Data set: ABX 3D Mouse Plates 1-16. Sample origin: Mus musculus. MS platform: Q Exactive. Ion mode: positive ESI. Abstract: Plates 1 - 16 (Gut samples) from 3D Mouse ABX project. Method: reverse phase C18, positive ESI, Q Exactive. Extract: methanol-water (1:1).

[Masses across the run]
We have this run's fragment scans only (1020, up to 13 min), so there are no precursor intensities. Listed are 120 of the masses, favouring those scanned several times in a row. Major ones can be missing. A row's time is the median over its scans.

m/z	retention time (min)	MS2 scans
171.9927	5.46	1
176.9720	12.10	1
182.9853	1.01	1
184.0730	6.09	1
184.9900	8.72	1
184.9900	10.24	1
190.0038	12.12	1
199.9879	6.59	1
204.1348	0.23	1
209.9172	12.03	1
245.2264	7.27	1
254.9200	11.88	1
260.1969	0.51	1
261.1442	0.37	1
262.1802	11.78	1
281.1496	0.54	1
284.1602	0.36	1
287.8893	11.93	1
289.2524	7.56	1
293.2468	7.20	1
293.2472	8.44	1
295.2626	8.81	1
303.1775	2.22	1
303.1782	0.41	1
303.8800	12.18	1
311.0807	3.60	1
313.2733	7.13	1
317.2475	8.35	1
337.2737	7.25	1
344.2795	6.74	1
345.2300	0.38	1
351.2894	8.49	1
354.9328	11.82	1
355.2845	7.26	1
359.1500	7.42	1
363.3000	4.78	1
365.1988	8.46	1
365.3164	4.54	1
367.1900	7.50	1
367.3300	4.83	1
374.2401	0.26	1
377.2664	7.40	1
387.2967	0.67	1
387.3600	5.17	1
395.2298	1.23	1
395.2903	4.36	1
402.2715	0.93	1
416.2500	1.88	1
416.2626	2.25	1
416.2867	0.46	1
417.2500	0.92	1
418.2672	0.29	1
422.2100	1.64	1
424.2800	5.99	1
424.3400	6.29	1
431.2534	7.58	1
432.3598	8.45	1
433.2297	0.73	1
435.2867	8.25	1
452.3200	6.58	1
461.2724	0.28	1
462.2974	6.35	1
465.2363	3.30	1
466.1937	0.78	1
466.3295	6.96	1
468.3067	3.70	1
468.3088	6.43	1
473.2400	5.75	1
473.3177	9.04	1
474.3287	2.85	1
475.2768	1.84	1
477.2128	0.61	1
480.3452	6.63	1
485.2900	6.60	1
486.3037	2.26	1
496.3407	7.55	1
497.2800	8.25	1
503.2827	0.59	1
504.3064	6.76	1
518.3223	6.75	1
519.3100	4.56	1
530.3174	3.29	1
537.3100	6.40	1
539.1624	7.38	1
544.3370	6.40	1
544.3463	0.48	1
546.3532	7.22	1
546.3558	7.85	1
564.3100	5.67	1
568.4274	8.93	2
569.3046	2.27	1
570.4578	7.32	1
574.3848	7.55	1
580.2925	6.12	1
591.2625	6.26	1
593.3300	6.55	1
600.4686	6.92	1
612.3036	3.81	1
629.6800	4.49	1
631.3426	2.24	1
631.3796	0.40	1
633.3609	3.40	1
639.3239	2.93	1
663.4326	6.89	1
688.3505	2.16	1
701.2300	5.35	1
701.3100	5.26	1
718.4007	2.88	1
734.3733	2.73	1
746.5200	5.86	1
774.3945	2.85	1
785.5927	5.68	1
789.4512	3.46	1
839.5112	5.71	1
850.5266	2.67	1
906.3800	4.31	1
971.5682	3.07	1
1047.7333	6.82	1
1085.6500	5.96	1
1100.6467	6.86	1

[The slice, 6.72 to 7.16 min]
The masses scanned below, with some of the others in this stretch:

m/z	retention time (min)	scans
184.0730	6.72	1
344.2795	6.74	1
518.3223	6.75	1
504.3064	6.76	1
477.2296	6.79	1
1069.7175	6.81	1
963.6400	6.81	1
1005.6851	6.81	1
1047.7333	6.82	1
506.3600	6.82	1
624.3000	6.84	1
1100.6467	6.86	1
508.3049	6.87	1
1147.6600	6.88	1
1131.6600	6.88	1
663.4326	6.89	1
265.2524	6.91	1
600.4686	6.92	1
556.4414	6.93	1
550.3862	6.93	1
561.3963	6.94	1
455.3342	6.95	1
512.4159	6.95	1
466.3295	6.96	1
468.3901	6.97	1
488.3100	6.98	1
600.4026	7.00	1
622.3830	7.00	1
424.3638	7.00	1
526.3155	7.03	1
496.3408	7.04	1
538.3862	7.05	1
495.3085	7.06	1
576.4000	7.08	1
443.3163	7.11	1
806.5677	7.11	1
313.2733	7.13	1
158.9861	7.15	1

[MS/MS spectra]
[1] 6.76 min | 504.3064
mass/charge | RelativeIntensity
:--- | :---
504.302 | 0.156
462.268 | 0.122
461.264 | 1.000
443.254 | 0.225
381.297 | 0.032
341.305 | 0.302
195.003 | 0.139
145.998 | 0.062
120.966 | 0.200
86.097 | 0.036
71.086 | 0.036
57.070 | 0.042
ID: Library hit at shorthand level: LPE 18:0 | C23H48NO7P | [M+Na]+. Belongs to lysophosphatidylethanolamine.
Assigned peaks: 145.998 C2H6NNaO3P+; 195.003 C3H9NaO6P+; 341.305 C21H41O3+; 381.297 C21H42NaO4+; 443.254 C21H41NaO6P+ (loss of C2H7NO); 461.264 C21H43NaO7P+ (loss of C2H5N); 504.302 precursor

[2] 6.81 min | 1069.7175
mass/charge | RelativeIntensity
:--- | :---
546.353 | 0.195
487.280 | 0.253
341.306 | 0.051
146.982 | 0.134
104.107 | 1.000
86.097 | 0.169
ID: Composition C52H108N2NaO14P2+; not identified further. Estimated probability 0.99. Likely class: Glycerophospholipids.
Assigned peaks: 86.097 C5H12N+; 104.107 C5H14NO+; 146.982 C2H5NaO4P+

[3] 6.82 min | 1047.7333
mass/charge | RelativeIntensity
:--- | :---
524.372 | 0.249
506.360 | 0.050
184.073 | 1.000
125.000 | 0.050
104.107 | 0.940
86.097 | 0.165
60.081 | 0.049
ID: Composition C52H109N2O14P2+; not identified further. Estimated probability 0.99. Likely class: Glycerophospholipids.
Assigned peaks: 60.081 C3H10N+; 86.097 C5H12N+; 104.107 C5H14NO+; 125.000 C2H6O4P+; 184.073 C5H15NO4P+; 506.360 C26H53NO6P+

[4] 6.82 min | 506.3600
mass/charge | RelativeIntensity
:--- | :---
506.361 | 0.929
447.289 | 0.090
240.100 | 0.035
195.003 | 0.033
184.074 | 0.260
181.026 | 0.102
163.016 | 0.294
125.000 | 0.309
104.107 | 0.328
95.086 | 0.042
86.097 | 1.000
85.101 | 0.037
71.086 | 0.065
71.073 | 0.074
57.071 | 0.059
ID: Composition C26H53NO6P+; not identified further. Estimated probability 1.00. Likely class: Glycerophospholipids.
Assigned peaks: 57.071 C4H9+; 71.086 C5H11+; 86.097 C5H12N+; 95.086 C7H11+; 104.107 C5H14NO+; 125.000 C2H6O4P+; 163.016 C5H8O4P+; 181.026 C5H10O5P+; 184.074 C5H15NO4P+; 447.289 C23H44O6P+ (loss of C3H9N); 506.361 precursor

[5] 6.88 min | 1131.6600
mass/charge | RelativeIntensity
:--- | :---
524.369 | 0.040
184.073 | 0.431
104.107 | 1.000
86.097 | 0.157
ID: Low-mass fragments fit 104.107 C5H14NO+, 86.097 C5H12N+. Commonly read as 104.107 (choline), though other structures fit.

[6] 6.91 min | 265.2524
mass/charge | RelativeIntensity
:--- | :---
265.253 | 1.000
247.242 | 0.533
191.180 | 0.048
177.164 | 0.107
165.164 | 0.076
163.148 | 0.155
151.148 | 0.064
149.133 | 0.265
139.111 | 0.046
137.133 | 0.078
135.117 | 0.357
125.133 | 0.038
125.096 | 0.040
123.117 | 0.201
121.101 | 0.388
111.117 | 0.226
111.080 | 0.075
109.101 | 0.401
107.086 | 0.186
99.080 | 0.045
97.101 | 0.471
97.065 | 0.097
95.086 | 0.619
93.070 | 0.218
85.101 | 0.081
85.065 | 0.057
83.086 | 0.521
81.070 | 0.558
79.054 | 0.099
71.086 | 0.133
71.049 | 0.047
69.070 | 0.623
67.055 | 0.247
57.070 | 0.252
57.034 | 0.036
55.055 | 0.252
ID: Composition C18H33O+; not identified further. Estimated probability 1.00. Likely class: Fatty Acyls.
Assigned peaks: 55.055 C4H7+; 57.034 C3H5O+; 57.070 C4H9+; 67.055 C5H7+; 69.070 C5H9+; 71.049 C4H7O+; 71.086 C5H11+; 79.054 C6H7+; 81.070 C6H9+; 83.086 C6H11+; 85.065 C5H9O+; 85.101 C6H13+; 93.070 C7H9+; 95.086 C7H11+; 97.065 C6H9O+; 97.101 C7H13+; 99.080 C6H11O+; 107.086 C8H11+; 109.101 C8H13+; 111.080 C7H11O+; 111.117 C8H15+; 121.101 C9H13+; 123.117 C9H15+; 125.096 C8H13O+; 125.133 C9H17+; 135.117 C10H15+; 137.133 C10H17+; 139.111 C9H15O+; 149.133 C11H17+; 151.148 C11H19+; 163.148 C12H19+; 165.164 C12H21+; 177.164 C13H21+ (loss of C5H12O); 191.180 C14H23+ (loss of C4H10O); 247.242 C18H31+ (loss of H2O); 265.253 precursor

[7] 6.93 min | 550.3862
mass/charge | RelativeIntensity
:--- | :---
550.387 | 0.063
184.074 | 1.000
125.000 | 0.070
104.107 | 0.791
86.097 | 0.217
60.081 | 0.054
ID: LPC 20:1, C28H56NO7P, [M+H]+; lysophosphatidylcholine by its class-specific fragments.
Assigned peaks: 60.081 C3H10N+; 86.097 C5H12N+; 104.107 C5H14NO+; 125.000 C2H6O4P+; 184.074 C5H15NO4P+; 550.387 precursor

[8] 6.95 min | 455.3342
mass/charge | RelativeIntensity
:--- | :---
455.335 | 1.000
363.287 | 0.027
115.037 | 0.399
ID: Composition C24H48NaO6+; not identified further. Estimated probability 0.95. Likely class: Fatty Acyls.
Assigned peaks: 115.037 C3H8NaO3+; 363.287 C21H40NaO3+ (loss of C3H8O3); 455.335 precursor

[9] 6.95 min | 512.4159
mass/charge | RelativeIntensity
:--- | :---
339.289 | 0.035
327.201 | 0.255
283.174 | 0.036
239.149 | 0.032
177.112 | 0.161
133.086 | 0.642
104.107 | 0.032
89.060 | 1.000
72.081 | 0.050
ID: C26H58NO8+; most likely C26H54O8 as [M+NH4]+. No structure assigned. Estimated probability 0.96. Likely class: Organooxygen compounds.
Assigned peaks: 89.060 C4H9O2+; 133.086 C6H13O3+; 177.112 C8H17O4+; 327.201 C14H31O8+

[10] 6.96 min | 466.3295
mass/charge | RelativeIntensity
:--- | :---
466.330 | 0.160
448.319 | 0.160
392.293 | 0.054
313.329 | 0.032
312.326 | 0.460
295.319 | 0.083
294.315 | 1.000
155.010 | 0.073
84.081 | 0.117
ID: C23H49NO6P+; most likely C23H48NO6P as [M+H]+. No structure assigned. Estimated probability 0.97. Likely class: Glycerophospholipids.
Assigned peaks: 84.081 C5H10N+; 155.010 C3H8O5P+; 294.315 C20H40N+; 312.326 C20H42NO+; 392.293 C20H43NO4P+ (loss of C3H6O2); 448.319 C23H47NO5P+ (loss of H2O); 466.330 precursor

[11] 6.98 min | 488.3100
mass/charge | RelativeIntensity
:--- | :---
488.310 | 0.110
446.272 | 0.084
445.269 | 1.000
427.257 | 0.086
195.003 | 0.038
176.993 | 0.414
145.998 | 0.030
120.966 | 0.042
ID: Appears at about the same time as scan 10, and the two masses fit one molecule, C23H48NO6P, as [M+H]+ there and [M+Na]+ here. Likely the lipid LPE O-18:1 (C23H48NO6P, [M+Na]+). Estimated probability 0.72.
Assigned peaks: 176.993 C3H7NaO5P+; 427.257 C21H41NaO5P+ (loss of C2H7NO); 445.269 C21H43NaO6P+ (loss of C2H5N); 488.310 precursor

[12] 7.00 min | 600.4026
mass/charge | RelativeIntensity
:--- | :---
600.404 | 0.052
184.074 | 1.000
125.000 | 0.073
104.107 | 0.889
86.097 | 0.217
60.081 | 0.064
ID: LPC 24:4, C32H58NO7P, [M+H]+; lysophosphatidylcholine by its class-specific fragments.
Assigned peaks: 60.081 C3H10N+; 86.097 C5H12N+; 104.107 C5H14NO+; 125.000 C2H6O4P+; 184.074 C5H15NO4P+; 600.404 precursor

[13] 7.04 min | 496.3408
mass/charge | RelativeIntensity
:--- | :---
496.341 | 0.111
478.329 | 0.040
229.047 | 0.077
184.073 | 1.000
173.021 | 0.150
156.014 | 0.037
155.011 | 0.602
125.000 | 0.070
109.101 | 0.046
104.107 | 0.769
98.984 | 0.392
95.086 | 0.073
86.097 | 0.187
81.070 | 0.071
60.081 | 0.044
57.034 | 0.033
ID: [M+H]+ of LPC 16:0, C24H50NO7P (rule-based lipid annotation).
Assigned peaks: 60.081 C3H10N+; 81.070 C6H9+; 86.097 C5H12N+; 95.086 C7H11+; 98.984 H4O4P+; 104.107 C5H14NO+; 109.101 C8H13+; 125.000 C2H6O4P+; 155.011 C3H8O5P+; 173.021 C3H10O6P+; 184.073 C5H15NO4P+; 229.047 C6H14O7P+; 478.329 C24H49NO6P+ (loss of H2O); 496.341 precursor

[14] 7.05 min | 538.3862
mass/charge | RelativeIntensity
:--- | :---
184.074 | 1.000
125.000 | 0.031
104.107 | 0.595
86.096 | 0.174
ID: Lipid: LPC 19:0 (C27H56NO7P, [M+H]+).
Assigned peaks: 86.096 C5H12N+; 104.107 C5H14NO+; 184.074 C5H15NO4P+

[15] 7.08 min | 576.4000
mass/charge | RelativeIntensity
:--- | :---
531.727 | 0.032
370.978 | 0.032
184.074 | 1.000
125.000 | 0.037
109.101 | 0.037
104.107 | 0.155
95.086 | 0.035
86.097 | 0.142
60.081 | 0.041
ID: lysophosphatidylcholine; LPC 22:2; C30H58NO7P; [M+H]+.
Assigned peaks: 60.081 C3H10N+; 86.097 C5H12N+; 104.107 C5H14NO+; 184.074 C5H15NO4P+

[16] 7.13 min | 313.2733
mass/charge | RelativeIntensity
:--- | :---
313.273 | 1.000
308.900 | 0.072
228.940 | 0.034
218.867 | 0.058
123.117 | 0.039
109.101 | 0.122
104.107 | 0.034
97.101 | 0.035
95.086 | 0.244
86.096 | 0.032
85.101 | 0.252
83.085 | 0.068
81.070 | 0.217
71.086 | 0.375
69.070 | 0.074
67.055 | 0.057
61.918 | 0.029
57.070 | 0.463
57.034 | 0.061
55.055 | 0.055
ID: Composition C19H37O3+; not identified further. Estimated probability 1.00. Likely class: Glycerolipids.
Assigned peaks: 55.055 C4H7+; 57.034 C3H5O+; 57.070 C4H9+; 67.055 C5H7+; 69.070 C5H9+; 71.086 C5H11+; 81.070 C6H9+; 83.085 C6H11+; 85.101 C6H13+; 95.086 C7H11+; 97.101 C7H13+; 109.101 C8H13+; 123.117 C9H15+; 313.273 precursor

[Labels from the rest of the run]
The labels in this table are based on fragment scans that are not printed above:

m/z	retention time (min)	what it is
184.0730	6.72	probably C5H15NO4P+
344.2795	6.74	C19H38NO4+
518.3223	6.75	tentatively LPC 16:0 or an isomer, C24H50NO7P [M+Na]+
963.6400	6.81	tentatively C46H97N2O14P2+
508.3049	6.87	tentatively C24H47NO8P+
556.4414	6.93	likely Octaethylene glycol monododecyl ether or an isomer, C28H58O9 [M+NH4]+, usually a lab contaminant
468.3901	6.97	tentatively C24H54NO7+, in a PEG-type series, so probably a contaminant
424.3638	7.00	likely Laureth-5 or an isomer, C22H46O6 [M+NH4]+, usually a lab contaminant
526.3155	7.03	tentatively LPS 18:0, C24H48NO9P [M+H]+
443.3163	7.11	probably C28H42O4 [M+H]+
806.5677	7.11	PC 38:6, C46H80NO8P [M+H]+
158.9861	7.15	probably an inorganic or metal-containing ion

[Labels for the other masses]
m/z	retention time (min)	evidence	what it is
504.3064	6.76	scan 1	putatively LPE 18:0, C23H48NO7P [M+Na]+
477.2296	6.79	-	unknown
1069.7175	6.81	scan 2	C52H108N2NaO14P2+
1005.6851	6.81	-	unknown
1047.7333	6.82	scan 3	C52H109N2O14P2+
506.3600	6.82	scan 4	C26H53NO6P+
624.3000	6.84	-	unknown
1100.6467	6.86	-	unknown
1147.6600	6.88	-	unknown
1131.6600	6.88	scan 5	unknown
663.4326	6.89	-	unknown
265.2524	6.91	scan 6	C18H33O+
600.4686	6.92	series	likely a PEG-type polymer or detergent, in a series with steps of C2H4O
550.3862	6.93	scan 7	LPC 20:1, C28H56NO7P [M+H]+
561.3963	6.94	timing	probably [M+Na]+ of the molecule that gives 556.4414 (likely Octaethylene glycol monododecyl ether or an isomer), usually a lab contaminant
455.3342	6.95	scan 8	C24H48NaO6+
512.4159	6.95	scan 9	probably C26H54O8 [M+NH4]+, in a PEG-type series, so probably a contaminant
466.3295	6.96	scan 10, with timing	probably [M+H]+ of the molecule that gives 488.3100 (likely LPE O-18:1)
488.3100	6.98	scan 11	likely LPE O-18:1, C23H48NO6P [M+Na]+
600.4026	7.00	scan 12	LPC 24:4, C32H58NO7P [M+H]+
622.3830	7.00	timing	probably [M+Na]+ of the molecule that gives 600.4026 (LPC 24:4)
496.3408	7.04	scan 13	LPC 16:0, C24H50NO7P [M+H]+
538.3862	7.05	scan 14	LPC 19:0, C27H56NO7P [M+H]+
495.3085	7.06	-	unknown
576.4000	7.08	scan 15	LPC 22:2, C30H58NO7P [M+H]+
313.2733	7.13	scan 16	C19H37O3+

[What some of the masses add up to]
- At 6.93 min, 2 masses probably come from one molecule, likely Octaethylene glycol monododecyl ether or an isomer (C28H58O9), usually a lab contaminant: 556.4414 [M+NH4]+ and 561.3963 [M+Na]+.
- At 6.98 min, 2 masses probably come from one molecule, likely LPE O-18:1 (C23H48NO6P): 488.3100 [M+Na]+ and 466.3295 [M+H]+.
- At 7.00 min, 2 masses probably come from one molecule, LPC 24:4 (C32H58NO7P): 600.4026 [M+H]+ and 622.3830 [M+Na]+.